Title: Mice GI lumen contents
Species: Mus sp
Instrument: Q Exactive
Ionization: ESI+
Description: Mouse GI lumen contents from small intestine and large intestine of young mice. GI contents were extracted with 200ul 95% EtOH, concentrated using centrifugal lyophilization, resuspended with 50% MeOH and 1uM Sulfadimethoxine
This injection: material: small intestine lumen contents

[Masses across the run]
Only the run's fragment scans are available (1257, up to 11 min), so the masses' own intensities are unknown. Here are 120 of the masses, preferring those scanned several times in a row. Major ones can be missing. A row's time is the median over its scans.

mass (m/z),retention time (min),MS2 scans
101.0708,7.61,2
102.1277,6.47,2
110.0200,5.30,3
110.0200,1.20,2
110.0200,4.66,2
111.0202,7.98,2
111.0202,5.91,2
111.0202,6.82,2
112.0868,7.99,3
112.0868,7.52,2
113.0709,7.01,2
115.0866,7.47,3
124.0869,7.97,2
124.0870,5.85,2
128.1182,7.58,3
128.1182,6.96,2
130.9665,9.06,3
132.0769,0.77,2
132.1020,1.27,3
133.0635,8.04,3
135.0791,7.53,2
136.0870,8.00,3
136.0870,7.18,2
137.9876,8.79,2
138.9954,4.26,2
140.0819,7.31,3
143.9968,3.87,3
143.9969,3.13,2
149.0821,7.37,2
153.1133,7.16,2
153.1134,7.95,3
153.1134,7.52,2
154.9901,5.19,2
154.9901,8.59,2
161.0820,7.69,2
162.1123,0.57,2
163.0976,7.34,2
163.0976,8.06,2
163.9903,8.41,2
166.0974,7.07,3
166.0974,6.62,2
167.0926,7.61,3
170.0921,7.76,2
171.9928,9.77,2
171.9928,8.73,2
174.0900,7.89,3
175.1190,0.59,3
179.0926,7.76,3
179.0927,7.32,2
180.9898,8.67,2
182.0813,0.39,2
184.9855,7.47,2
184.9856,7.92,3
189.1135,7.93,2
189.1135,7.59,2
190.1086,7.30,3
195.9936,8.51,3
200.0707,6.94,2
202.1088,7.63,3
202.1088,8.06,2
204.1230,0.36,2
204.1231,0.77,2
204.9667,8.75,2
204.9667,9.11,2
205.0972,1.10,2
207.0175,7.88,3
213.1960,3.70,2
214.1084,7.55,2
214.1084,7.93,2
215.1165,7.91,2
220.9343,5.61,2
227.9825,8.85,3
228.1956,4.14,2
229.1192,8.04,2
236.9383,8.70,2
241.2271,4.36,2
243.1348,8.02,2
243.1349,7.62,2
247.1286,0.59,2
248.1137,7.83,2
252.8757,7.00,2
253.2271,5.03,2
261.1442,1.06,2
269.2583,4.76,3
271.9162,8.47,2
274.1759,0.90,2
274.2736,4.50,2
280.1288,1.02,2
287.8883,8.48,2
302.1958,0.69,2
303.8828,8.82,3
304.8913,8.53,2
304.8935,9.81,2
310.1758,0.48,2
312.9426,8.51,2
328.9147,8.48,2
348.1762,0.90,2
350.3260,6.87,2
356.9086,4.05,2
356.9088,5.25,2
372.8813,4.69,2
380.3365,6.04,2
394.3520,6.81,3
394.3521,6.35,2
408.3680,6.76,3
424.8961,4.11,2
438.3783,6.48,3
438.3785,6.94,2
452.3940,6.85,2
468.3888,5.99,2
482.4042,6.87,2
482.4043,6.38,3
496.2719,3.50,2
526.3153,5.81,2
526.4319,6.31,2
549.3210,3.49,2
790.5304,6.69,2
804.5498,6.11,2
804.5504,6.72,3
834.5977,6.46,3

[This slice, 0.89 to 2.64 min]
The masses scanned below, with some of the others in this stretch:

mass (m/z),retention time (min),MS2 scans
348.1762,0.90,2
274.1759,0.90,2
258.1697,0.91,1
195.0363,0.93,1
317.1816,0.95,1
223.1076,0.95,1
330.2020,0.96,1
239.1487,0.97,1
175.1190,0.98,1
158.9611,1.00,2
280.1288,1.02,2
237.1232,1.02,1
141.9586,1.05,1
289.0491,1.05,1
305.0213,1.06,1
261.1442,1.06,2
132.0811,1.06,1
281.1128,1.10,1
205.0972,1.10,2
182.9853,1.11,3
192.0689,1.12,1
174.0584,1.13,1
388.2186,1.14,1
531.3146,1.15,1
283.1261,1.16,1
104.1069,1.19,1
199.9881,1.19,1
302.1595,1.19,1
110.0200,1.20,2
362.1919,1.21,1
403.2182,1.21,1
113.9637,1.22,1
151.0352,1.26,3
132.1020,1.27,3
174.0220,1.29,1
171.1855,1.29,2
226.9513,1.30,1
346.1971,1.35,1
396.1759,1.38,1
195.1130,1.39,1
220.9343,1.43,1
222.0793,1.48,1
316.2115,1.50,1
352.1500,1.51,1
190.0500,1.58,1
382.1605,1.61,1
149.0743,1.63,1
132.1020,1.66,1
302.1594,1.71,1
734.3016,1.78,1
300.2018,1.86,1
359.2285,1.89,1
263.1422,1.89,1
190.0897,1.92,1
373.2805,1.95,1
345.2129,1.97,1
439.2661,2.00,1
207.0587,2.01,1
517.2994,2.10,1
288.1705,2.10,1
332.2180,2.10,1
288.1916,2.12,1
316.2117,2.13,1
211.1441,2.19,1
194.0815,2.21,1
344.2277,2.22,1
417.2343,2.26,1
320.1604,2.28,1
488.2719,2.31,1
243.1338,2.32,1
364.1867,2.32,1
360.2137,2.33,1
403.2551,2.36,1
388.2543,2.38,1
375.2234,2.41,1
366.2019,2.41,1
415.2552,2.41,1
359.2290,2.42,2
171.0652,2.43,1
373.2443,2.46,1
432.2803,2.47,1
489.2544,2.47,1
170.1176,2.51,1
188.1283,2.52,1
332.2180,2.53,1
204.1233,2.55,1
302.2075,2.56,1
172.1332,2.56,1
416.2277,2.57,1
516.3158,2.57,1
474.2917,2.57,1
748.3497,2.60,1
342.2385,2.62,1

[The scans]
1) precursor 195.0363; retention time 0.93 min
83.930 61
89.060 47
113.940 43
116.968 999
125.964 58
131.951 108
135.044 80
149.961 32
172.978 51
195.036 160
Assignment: Reads as inorganic or metal-containing ion. Estimated probability 0.80.

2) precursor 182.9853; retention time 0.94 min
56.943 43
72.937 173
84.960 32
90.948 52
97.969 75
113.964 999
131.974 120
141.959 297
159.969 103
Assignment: Reads as inorganic or metal-containing ion. Estimated probability 0.80.

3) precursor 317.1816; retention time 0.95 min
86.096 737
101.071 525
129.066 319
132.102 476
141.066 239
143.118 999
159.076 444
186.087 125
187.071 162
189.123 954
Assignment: Likely formula C13H24N4O5 ([M+H]+, ion C13H25N4O5+). Estimated probability 0.98. Likely class: Polypeptides.
Assigned peaks:
  86.096: C5H12N+
  101.071: C4H9N2O+
  129.066: C5H9N2O2+
  132.102: C6H14NO2+
  141.066: C6H9N2O2+
  143.118: C7H15N2O+
  159.076: C6H11N2O3+
  186.087: C7H12N3O3+
  187.071: C7H11N2O4+
  189.123: C8H17N2O3+

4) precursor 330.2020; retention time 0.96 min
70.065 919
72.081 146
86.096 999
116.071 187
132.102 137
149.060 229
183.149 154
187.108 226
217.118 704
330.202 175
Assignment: Tentatively Ile-Pro-Thr, CCC(C)C(N)C(=O)N1CCCC1C(=O)NC(C(=O)O)C(C)O or a related isomer (C15H27N3O5, [M+H]+). Estimated probability 0.58. Likely class: Carboxylic acids and derivatives.
Assigned peaks:
  70.065: C4H8N+
  72.081: C4H10N+
  86.096: C5H12N+
  116.071: C5H10NO2+
  132.102: C6H14NO2+
  149.060: C9H9O2+
  183.149: C10H19N2O+
  187.108: C8H15N2O3+
  217.118: C9H17N2O4+
  330.202: C15H28N3O5+ (precursor)

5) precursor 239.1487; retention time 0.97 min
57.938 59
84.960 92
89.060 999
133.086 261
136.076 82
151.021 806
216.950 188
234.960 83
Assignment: [M+H]+ of C10H22O6, probably pentaethylene glycol, OCCOCCOCCOCCOCCO. Estimated probability 0.81. Likely class: Organooxygen compounds. A better scan would help confirm this.
Ranked candidates for C10H22O6 [M+H]+:
  pentaethylene glycol, OCCOCCOCCOCCOCCO: 81%
  other: 19%
Assigned peaks:
  89.060: C4H9O2+ (piece *CCOCCO)
  133.086: C6H13O3+ (piece *CCOCCOCCO)

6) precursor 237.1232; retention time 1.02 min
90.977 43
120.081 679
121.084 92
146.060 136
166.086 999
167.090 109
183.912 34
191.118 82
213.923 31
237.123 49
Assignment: Likely formula C12H16N2O3 ([M+H]+, ion C12H17N2O3+). Estimated probability 0.96. Likely class: Carboxylic acids and derivatives.
Ranked candidates for C12H16N2O3 [M+H]+:
  Ala-phe, CC(N)C(=O)NC(Cc1ccccc1)C(=O)O: 30%
  other: 70%
Assigned peaks:
  120.081: C8H10N+
  146.060: C9H8NO+ (C3H9NO2 lost)
  166.086: C9H12NO2+ (C3H5NO lost)
  191.118: C11H15N2O+ (CH2O2 lost)
  237.123: C12H17N2O3+ (precursor)

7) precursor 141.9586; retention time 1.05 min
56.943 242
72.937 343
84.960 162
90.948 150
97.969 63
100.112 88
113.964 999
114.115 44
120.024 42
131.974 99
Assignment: Reads as inorganic or metal-containing ion. Estimated probability 0.80.

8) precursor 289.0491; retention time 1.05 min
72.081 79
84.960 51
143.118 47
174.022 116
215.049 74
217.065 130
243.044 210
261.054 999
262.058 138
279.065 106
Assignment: Ion formula probably C18H9O4+. Estimated probability 0.58.
Assigned peaks:
  217.065: C16H9O+ (C2O3 lost)
  261.054: C17H9O3+ (CO lost)

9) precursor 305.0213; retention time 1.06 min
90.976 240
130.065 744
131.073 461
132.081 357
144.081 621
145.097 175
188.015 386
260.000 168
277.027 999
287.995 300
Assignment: Likely iron adduct ion: FeC12H13N2O4+. Estimated probability 0.71.

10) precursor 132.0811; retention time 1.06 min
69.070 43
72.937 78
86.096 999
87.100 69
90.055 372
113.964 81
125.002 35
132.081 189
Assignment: The ion is C9H10N+. Possibly formed in the source. Much of the strong signal is not assigned to this ion.

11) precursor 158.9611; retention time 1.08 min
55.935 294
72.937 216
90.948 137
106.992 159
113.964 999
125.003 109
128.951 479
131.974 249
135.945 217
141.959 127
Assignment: Reads as inorganic or metal-containing ion. Estimated probability 0.80.

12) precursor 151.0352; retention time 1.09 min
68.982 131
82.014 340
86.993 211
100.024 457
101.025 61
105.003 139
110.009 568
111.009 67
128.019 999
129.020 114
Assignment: Likely magnesium adduct ion: MgC5H7N2O2+. Estimated probability 0.79.

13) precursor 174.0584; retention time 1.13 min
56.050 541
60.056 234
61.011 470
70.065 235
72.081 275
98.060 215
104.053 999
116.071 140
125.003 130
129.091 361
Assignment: [M+H-H2O]+ of C7H13NO3S, probably N-acetyl-dl-methionine, CSCCC(NC(C)=O)C(=O)O. Estimated probability 0.71. Likely class: Carboxylic acids and derivatives.
Ranked candidates for C7H13NO3S [M+H-H2O]+:
  N-acetyl-dl-methionine, CSCCC(NC(C)=O)C(=O)O: 71%
  other: 29%
Assigned peaks:
  56.050: C3H6N+
  61.011: C2H5S+
  70.065: C4H8N+
  72.081: C4H10N+
  98.060: C5H8NO+ (C2H4OS lost)
  104.053: C4H10NS+ (C3H2O2 lost)
  116.071: C5H10NO2+ (C2H2S lost)

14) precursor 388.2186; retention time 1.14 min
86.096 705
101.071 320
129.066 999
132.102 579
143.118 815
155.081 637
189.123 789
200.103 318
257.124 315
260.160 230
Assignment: Likely formula C16H29N5O6 ([M+H]+, ion C16H30N5O6+). Estimated probability 0.84. Likely class: Polypeptides.
Assigned peaks:
  86.096: C5H12N+
  101.071: C4H9N2O+
  129.066: C5H9N2O2+
  132.102: C6H14NO2+
  143.118: C7H15N2O+
  155.081: C7H11N2O2+
  189.123: C8H17N2O3+
  200.103: C8H14N3O3+
  257.124: C10H17N4O4+
  260.160: C11H22N3O4+

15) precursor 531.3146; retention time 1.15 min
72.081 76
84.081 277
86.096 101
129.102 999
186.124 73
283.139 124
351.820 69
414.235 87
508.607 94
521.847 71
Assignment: Ion formula probably C23H43N6O8+. The call may need more than this one scan. Estimated probability 0.58.
Assigned peaks:
  72.081: C4H10N+
  84.081: C5H10N+
  86.096: C5H12N+
  129.102: C6H13N2O+
  186.124: C8H16N3O2+
  414.235: C18H32N5O6+

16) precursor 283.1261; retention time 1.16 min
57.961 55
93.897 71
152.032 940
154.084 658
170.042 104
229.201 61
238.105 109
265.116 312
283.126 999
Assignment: Tentatively gamma-Glutamylleucine, CC(C)CC(NC(=O)CCC(N)C(=O)O)C(=O)O or a related isomer (C11H20N2O5, [M+Na]+). Estimated probability 0.53. Likely class: Carboxylic acids and derivatives.
Ranked candidates for C11H20N2O5 [M+Na]+:
  gamma-Glutamylleucine, CC(C)CC(NC(=O)CCC(N)C(=O)O)C(=O)O: 14%
  gamma-Glu-Ile, CCC(C)C(NC(=O)CCC(N)C(=O)O)C(=O)O: 5%
  other: 81%
Assigned peaks:
  152.032: C5H7NNaO3+
  154.084: C6H13NNaO2+
  170.042: C5H9NNaO4+
  238.105: C10H17NNaO4+ (CH3NO lost)
  265.116: C11H18N2NaO4+ (H2O lost)
  283.126: C11H20N2NaO5+ (precursor)

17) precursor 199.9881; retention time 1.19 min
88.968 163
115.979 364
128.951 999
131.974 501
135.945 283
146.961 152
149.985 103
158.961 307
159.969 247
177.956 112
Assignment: Reads as inorganic or metal-containing ion. Estimated probability 0.80.

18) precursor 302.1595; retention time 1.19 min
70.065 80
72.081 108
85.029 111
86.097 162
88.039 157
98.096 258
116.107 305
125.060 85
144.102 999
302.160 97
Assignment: Ion formula probably C14H24NO6+. Estimated probability 0.73.
Assigned peaks:
  70.065: C4H8N+
  72.081: C4H10N+
  85.029: C4H5O2+
  86.097: C5H12N+
  88.039: C3H6NO2+
  98.096: C6H12N+
  116.107: C6H14NO+
  125.060: C7H9O2+
  144.102: C7H14NO2+
  302.160: C14H24NO6+ (precursor)

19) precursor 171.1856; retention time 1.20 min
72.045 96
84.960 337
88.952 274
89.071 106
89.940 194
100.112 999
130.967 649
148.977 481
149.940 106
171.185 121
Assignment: Likely formula C10H22N2 ([M+H]+, ion C10H23N2+). Much of the strong signal is not assigned to this ion.

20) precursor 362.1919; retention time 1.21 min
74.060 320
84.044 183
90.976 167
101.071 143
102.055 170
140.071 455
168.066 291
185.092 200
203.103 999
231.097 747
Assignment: Likely formula C15H27N3O7 ([M+H]+, ion C15H28N3O7+). Estimated probability 0.97.
Ranked candidates for C15H27N3O7 [M+H]+:
  Thr-Glu-Leu, CC(C)CC(NC(=O)C(CCC(=O)O)NC(=O)C(N)C(C)O)C(=O)O: 25%
  Thr-Glu-Ile, CCC(C)C(NC(=O)C(CCC(=O)O)NC(=O)C(N)C(C)O)C(=O)O: 9%
  other: 66%
Assigned peaks:
  74.060: C3H8NO+
  84.044: C4H6NO+
  101.071: C4H9N2O+
  102.055: C4H8NO2+
  140.071: C7H10NO2+
  168.066: C8H10NO3+
  185.092: C8H13N2O3+
  203.103: C8H15N2O4+
  231.097: C9H15N2O5+

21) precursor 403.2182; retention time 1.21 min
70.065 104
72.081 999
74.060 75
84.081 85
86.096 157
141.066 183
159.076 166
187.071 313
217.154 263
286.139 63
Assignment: Likely formula C17H30N4O7 ([M+H]+, ion C17H31N4O7+). Estimated probability 0.90. Likely class: Polypeptides.
Assigned peaks:
  70.065: C4H8N+
  72.081: C4H10N+
  74.060: C3H8NO+
  84.081: C5H10N+
  86.096: C5H12N+
  141.066: C6H9N2O2+
  159.076: C6H11N2O3+
  187.071: C7H11N2O4+
  217.154: C10H21N2O3+
  286.139: C12H20N3O5+

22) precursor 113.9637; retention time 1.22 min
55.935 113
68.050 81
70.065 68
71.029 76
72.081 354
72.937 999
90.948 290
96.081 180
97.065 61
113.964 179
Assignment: Likely iron adduct ion: FeC2H4NO+. Estimated probability 0.97.

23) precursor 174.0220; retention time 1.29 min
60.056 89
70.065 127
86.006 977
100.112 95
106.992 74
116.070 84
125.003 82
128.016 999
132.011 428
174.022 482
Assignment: Likely formula C6H7NO3S ([M+H]+, ion C6H8NO3S+). Estimated probability 0.73.
Ranked candidates for C6H7NO3S [M+H]+:
  CC(=O)C1=NC(C(=O)O)CS1 (in silico): 16%
  7-oxo-4-thia-1-azabicyclo[3.2.0]heptane-2-carboxylic acid, O=C(O)C1CSC2CC(=O)N21: 11%
  7-oxo-4-thia-1-azabicyclo[3.2.0]heptane-3-carboxylic acid, O=C(O)C1CN2C(=O)CC2S1: 4%
  other: 69%
Assigned peaks:
  70.065: C4H8N+
  86.006: C3H4NS+ (C3H4O3 lost)
  128.016: C5H6NOS+ (CH2O2 lost)
  132.011: C4H6NO2S+ (C2H2O lost)
  174.022: C6H8NO3S+ (precursor)

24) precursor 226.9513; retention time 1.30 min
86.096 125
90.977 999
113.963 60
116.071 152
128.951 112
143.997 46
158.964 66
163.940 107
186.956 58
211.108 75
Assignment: Reads as salt cluster ion. Estimated probability 0.80.

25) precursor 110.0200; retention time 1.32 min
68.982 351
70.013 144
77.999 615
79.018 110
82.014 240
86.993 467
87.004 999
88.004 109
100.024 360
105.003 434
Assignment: Reads as inorganic or metal-containing ion. Estimated probability 0.65.

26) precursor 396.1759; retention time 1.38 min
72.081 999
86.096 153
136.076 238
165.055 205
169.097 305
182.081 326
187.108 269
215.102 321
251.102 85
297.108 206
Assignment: Likely formula C18H25N3O7 ([M+H]+, ion C18H26N3O7+). Estimated probability 0.90.
Ranked candidates for C18H25N3O7 [M+H]+:
  Val-Asp-Tyr, CC(C)C(N)C(=O)NC(CC(=O)O)C(=O)NC(Cc1ccc(O)cc1)C(=O)O: 49%
  other: 51%
Assigned peaks:
  72.081: C4H10N+
  86.096: C5H12N+
  136.076: C8H10NO+
  165.055: C9H9O3+
  169.097: C8H13N2O2+
  182.081: C9H12NO3+
  187.108: C8H15N2O3+
  215.102: C9H15N2O4+
  251.102: C12H15N2O4+
  297.108: C13H17N2O6+ (C5H9NO lost)

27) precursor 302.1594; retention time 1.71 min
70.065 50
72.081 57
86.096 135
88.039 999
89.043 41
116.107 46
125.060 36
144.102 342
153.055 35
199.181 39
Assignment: Ion formula probably C14H24NO6+. Estimated probability 0.55.
Assigned peaks:
  70.065: C4H8N+
  72.081: C4H10N+
  86.096: C5H12N+
  88.039: C3H6NO2+
  116.107: C6H14NO+
  144.102: C7H14NO2+

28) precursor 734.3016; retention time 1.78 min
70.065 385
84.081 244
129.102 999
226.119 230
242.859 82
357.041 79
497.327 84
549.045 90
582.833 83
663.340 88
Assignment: Likely formula C29H47N7O13S ([M+H]+, ion C29H48N7O13S+). Estimated probability 0.87. Likely class: Polypeptides. A better scan would help confirm this.
Ranked candidates for C29H47N7O13S [M+H]+:
  CSCCC(NC(=O)C(CC(=O)O)NC(=O)C1CCCN1C(=O)C(CCC(=O)O)NC(=O)C(CCCCN)NC(=O)C(N)CC(=O)O)C(=O)O (in silico): 8%
  CSCCC(NC(=O)C(CC(=O)O)NC(=O)C1CCCN1C(=O)C(CCC(=O)O)NC(=O)C(CC(=O)O)NC(=O)C(N)CCCCN)C(=O)O (in silico): 3%
  other: 89%
Assigned peaks:
  70.065: C4H8N+
  84.081: C5H10N+
  129.102: C6H13N2O+
  226.119: C10H16N3O3+
  497.327: C24H45N6O3S+

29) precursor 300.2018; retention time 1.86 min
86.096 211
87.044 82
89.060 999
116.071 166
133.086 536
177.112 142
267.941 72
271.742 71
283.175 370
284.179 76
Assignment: The ion is C12H30NO7+. Estimated probability 1.00. Likely class: Organooxygen compounds.
Assigned peaks:
  87.044: C4H7O2+
  89.060: C4H9O2+
  133.086: C6H13O3+
  283.175: C12H27O7+ (NH3 lost)

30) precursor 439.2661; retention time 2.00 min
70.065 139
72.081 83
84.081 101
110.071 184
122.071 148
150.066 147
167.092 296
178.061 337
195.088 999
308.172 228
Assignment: Likely formula C20H34N6O5 ([M+H]+, ion C20H35N6O5+). Estimated probability 0.92.
Assigned peaks:
  70.065: C4H8N+
  72.081: C4H10N+
  84.081: C5H10N+
  110.071: C5H8N3+
  122.071: C6H8N3+
  150.066: C7H8N3O+
  167.092: C7H11N4O+
  178.061: C8H8N3O2+
  195.088: C8H11N4O2+
  308.172: C14H22N5O3+

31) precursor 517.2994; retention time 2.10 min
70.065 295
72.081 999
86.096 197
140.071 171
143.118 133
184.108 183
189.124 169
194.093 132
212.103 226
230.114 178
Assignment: Fragments with one fitting formula: 143.118 C7H15N2O+, 140.071 C7H10NO2+, 86.096 C5H12N+, 72.081 C4H10N+, 70.065 C4H8N+.

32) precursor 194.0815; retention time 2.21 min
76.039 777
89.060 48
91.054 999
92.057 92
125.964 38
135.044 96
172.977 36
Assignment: [M+H]+ of C10H11NO3: Phenylacetylglycine, O=C(O)CNC(=O)Cc1ccccc1. Estimated probability 0.91.
Ranked candidates for C10H11NO3 [M+H]+:
  Phenylacetylglycine, O=C(O)CNC(=O)Cc1ccccc1: 91%
  other: 9%
Assigned peaks:
  76.039: C2H6NO2+
  89.060: C4H9O2+
  91.054: C7H7+ benzyl/tropylium
  135.044: C8H7O2+ (C2H5NO lost)

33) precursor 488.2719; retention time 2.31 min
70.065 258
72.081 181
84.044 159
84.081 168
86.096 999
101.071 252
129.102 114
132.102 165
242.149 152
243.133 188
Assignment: Likely formula C21H37N5O8 ([M+H]+, ion C21H38N5O8+). Estimated probability 0.93.
Assigned peaks:
  70.065: C4H8N+
  72.081: C4H10N+
  84.044: C4H6NO+
  84.081: C5H10N+
  86.096: C5H12N+
  101.071: C4H9N2O+
  129.102: C6H13N2O+
  132.102: C6H14NO2+
  242.149: C11H20N3O3+
  243.133: C11H19N2O4+

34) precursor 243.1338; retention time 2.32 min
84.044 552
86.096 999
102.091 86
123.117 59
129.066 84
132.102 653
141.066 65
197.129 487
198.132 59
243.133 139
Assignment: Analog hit: Pyroglutamylvaline | CC(C)C(NC(=O)C1CCC(=O)N1)C(=O)O | [M+H]+ | delta +14.0157 | +CH2. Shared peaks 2, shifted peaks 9. Formula C11H18N2O4, [M+H]+. Suggests one more CH2 (methylated form or homolog). The formula is firmer than the structure.
Assigned peaks:
  84.044: C4H6NO+
  86.096: C5H12N+
  129.066: C5H9N2O2+
  132.102: C6H14NO2+
  197.129: C10H17N2O2+ (CH2O2 lost)
  243.133: C11H19N2O4+ (precursor)

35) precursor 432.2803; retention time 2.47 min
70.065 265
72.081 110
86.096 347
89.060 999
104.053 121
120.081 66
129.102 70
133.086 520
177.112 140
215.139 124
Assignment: The ion is C18H42NO10+. Estimated probability 1.00. Likely class: Organooxygen compounds.
Assigned peaks:
  89.060: C4H9O2+
  133.086: C6H13O3+
  177.112: C8H17O4+

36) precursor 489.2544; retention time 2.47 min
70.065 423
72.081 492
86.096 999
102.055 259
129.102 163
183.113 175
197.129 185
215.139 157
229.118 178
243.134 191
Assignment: Likely formula C21H36N4O9 ([M+H]+, ion C21H37N4O9+). Estimated probability 0.88. Likely class: Polypeptides.
Assigned peaks:
  70.065: C4H8N+
  72.081: C4H10N+
  86.096: C5H12N+
  102.055: C4H8NO2+
  129.102: C6H13N2O+
  183.113: C9H15N2O2+
  197.129: C10H17N2O2+
  215.139: C10H19N2O3+
  229.118: C10H17N2O4+
  243.134: C11H19N2O4+

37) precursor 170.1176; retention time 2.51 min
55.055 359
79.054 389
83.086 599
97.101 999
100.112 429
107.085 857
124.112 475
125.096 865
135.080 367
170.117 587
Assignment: Level 3: related to the [M+H-H2O]+ ion of Azelaic acid, O=C(O)CCCCCCCC(=O)O, with +HN -O (-0.9840 Da). (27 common, 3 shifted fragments) That gives C9H16NO2+. The formula is firmer than the structure.
Assigned peaks:
  55.055: C4H7+
  79.054: C6H7+ (C3H9NO2 lost)
  83.086: C6H11+ (C3H5NO2 lost)
  97.101: C7H13+ (C2H3NO2 lost)
  100.112: C6H14N+ (C3H2O2 lost)
  107.085: C8H11+ (CH5NO2 lost)
  124.112: C8H14N+ (CH2O2 lost)
  125.096: C8H13O+ (CH3NO lost)
  135.080: C9H11O+ (H2O + NH3 lost)
  170.117: C9H16NO2+ (precursor)

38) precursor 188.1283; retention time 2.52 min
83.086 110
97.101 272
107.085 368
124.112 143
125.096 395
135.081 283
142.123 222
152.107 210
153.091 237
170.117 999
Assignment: [M+H]+ of C9H17NO3; best candidate, uncertain: 9-amino-9-oxononanoic acid, NC(=O)CCCCCCCC(=O)O. Estimated probability 0.52.
Ranked candidates for C9H17NO3 [M+H]+:
  9-amino-9-oxononanoic acid, NC(=O)CCCCCCCC(=O)O: 52%
  8-amino-7-oxononanoic acid, CC(N)C(=O)CCCCCC(=O)O: 7%
  8-amino-2-methyl-8-oxooctanoic acid, CC(CCCCCC(N)=O)C(=O)O: 5%
  other: 36%
Assigned peaks:
  83.086: C6H11+
  97.101: C7H13+ (C2H5NO3 lost)
  107.085: C8H11+
  124.112: C8H14N+ (CH2O2 + H2O lost)
  125.096: C8H13O+ (CH5NO2 lost)
  135.081: C9H11O+ (2 H2O + NH3 lost)
  142.123: C8H16NO+ (CH2O2 lost)
  152.107: C9H14NO+ (2 H2O lost)
  153.091: C9H13O2+ (H2O + NH3 lost)
  170.117: C9H16NO2+ (H2O lost)

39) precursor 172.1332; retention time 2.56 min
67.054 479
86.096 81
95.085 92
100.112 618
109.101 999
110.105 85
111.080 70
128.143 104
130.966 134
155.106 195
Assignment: The ion is C9H18NO2+. Estimated probability 1.00.
Assigned peaks:
  67.054: C5H7+
  95.085: C7H11+ (C2H7NO2 lost)
  109.101: C8H13+ (CH5NO2 lost)
  111.080: C7H11O+ (C2H7NO lost)
  155.106: C9H15O2+ (NH3 lost)

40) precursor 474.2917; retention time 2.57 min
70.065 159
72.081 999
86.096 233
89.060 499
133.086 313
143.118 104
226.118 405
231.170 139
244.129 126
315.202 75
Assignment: Ion formula probably C21H40N5O7+. Estimated probability 0.85.
Assigned peaks:
  70.065: C4H8N+
  72.081: C4H10N+
  86.096: C5H12N+
  89.060: C4H9O2+
  133.086: C6H13O3+
  143.118: C7H15N2O+
  226.118: C10H16N3O3+
  231.170: C11H23N2O3+
  244.129: C10H18N3O4+
  315.202: C14H27N4O4+

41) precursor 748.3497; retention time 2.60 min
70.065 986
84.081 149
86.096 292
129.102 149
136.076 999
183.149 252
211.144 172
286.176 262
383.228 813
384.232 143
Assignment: Ion formula probably C34H50N7O12+. Estimated probability 0.66.
Ranked candidates for C34H49N7O12 [M+H]+:
  CC(C)CC(NC(=O)C1CCCN1C(=O)C1CCCN1C(=O)C(CC(=O)O)NC(=O)C(CO)NC(=O)C(N)Cc1ccc(O)cc1)C(=O)NCC(=O)O (in silico): 12%
  other: 88%
Assigned peaks:
  70.065: C4H8N+
  84.081: C5H10N+
  86.096: C5H12N+
  129.102: C6H13N2O+
  136.076: C8H10NO+
  183.149: C10H19N2O+
  211.144: C11H19N2O2+
  286.176: C13H24N3O4+

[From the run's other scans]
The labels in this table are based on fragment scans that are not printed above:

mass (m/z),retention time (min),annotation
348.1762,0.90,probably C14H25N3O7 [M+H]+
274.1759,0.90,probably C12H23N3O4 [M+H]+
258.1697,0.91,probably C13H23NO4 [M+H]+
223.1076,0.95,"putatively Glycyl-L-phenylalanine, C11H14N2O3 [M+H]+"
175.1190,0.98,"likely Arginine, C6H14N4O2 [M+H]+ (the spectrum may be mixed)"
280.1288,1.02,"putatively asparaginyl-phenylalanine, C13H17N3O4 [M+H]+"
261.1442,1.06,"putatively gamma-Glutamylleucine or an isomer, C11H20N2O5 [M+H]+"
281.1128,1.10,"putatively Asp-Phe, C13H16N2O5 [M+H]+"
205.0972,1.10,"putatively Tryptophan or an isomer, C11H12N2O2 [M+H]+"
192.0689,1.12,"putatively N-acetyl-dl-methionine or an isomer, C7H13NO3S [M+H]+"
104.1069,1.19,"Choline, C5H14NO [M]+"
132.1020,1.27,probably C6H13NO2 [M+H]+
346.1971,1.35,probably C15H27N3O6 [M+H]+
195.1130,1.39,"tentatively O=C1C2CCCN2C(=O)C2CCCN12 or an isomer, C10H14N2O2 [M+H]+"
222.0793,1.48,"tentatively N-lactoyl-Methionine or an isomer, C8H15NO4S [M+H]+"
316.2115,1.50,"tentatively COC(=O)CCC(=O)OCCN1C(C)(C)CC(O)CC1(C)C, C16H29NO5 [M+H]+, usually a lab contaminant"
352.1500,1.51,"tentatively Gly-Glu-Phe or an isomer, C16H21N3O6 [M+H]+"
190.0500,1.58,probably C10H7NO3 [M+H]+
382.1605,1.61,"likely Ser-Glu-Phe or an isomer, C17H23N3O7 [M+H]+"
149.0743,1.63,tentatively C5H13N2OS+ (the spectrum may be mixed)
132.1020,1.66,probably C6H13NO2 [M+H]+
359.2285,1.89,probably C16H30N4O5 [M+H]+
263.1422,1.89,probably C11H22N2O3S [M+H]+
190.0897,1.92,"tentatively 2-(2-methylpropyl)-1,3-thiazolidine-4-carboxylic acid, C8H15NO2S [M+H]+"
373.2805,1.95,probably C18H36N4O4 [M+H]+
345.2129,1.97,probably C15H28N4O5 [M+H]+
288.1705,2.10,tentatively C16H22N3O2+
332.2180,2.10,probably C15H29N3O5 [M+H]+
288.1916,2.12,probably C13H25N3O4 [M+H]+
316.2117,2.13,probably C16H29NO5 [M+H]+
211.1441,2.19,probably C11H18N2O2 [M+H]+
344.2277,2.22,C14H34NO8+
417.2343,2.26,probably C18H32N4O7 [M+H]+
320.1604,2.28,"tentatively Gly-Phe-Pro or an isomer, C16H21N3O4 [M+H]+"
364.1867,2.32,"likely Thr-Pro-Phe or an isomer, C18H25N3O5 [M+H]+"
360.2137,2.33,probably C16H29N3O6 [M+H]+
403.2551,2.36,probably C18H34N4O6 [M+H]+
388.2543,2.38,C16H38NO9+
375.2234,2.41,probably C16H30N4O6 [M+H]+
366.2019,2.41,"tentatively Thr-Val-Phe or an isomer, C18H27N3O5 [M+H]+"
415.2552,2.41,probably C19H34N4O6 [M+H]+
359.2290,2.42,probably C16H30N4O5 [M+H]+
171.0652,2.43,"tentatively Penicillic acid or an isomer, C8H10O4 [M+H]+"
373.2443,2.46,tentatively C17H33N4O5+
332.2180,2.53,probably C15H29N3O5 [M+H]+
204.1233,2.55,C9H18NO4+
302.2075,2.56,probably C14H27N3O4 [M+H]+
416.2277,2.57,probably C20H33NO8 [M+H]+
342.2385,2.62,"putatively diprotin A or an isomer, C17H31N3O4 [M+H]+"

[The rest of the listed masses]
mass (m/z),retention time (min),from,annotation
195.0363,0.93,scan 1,probably an inorganic or metal-containing ion
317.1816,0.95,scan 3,probably C13H24N4O5 [M+H]+
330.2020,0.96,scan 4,"tentatively Ile-Pro-Thr or an isomer, C15H27N3O5 [M+H]+"
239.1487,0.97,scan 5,"likely pentaethylene glycol, C10H22O6 [M+H]+, usually a lab contaminant"
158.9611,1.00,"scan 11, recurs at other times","probably an inorganic or metal-containing ion (perhaps background, or a peak's tail)"
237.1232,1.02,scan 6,probably C12H16N2O3 [M+H]+
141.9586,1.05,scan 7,probably an inorganic or metal-containing ion
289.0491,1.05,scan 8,tentatively C18H9O4+
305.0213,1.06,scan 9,probably an iron adduct ion
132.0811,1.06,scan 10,probably C9H10N+ (the spectrum may be mixed)
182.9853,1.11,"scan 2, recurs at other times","probably an inorganic or metal-containing ion (perhaps background, or a peak's tail)"
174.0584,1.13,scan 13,"likely N-acetyl-dl-methionine, C7H13NO3S [M+H-H2O]+"
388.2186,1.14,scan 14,probably C16H29N5O6 [M+H]+
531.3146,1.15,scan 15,tentatively C23H43N6O8+
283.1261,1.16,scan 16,"tentatively gamma-Glutamylleucine or an isomer, C11H20N2O5 [M+Na]+"
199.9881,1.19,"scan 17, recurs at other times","probably an inorganic or metal-containing ion (perhaps background, or a peak's tail)"
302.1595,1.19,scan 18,tentatively C14H24NO6+
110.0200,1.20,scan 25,probably an inorganic or metal-containing ion
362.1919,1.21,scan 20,probably C15H27N3O7 [M+H]+
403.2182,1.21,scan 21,probably C17H30N4O7 [M+H]+
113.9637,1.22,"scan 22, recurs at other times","probably an iron adduct ion (perhaps background, or a peak's tail)"
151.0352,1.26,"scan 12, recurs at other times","probably a magnesium adduct ion (perhaps background, or a peak's tail)"
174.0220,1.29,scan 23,probably C6H7NO3S [M+H]+
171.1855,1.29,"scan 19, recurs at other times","probably C10H22N2 [M+H]+ (the spectrum may be mixed) (perhaps background, or a peak's tail)"
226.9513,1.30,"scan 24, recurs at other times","probably a salt cluster ion (perhaps background, or a peak's tail)"
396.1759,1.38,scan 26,probably C18H25N3O7 [M+H]+
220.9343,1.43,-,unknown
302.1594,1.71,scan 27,tentatively C14H24NO6+
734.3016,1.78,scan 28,probably C29H47N7O13S [M+H]+
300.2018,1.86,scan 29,C12H30NO7+
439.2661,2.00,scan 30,probably C20H34N6O5 [M+H]+
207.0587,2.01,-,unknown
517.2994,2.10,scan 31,unknown
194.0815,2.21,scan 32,"Phenylacetylglycine, C10H11NO3 [M+H]+"
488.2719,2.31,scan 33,probably C21H37N5O8 [M+H]+
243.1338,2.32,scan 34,probably C11H18N2O4 [M+H]+
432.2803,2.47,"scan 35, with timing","C18H42NO10+, though it may just be [M+NH4]+ of the molecule that gives 415.2552 (C19H34N4O6)"
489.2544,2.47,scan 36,probably C21H36N4O9 [M+H]+
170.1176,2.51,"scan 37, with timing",probably [M+H-H2O]+ of the molecule that gives 188.1283 (tentatively 9-amino-9-oxononanoic acid)
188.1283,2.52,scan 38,"tentatively 9-amino-9-oxononanoic acid, C9H17NO3 [M+H]+"
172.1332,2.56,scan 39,C9H18NO2+
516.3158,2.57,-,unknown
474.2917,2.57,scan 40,tentatively C21H40N5O7+
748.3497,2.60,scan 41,tentatively C34H50N7O12+

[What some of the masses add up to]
- At 2.52 min, 2 masses probably come from one molecule, tentatively 9-amino-9-oxononanoic acid (C9H17NO3): 188.1283 [M+H]+ and 170.1176 [M+H-H2O]+.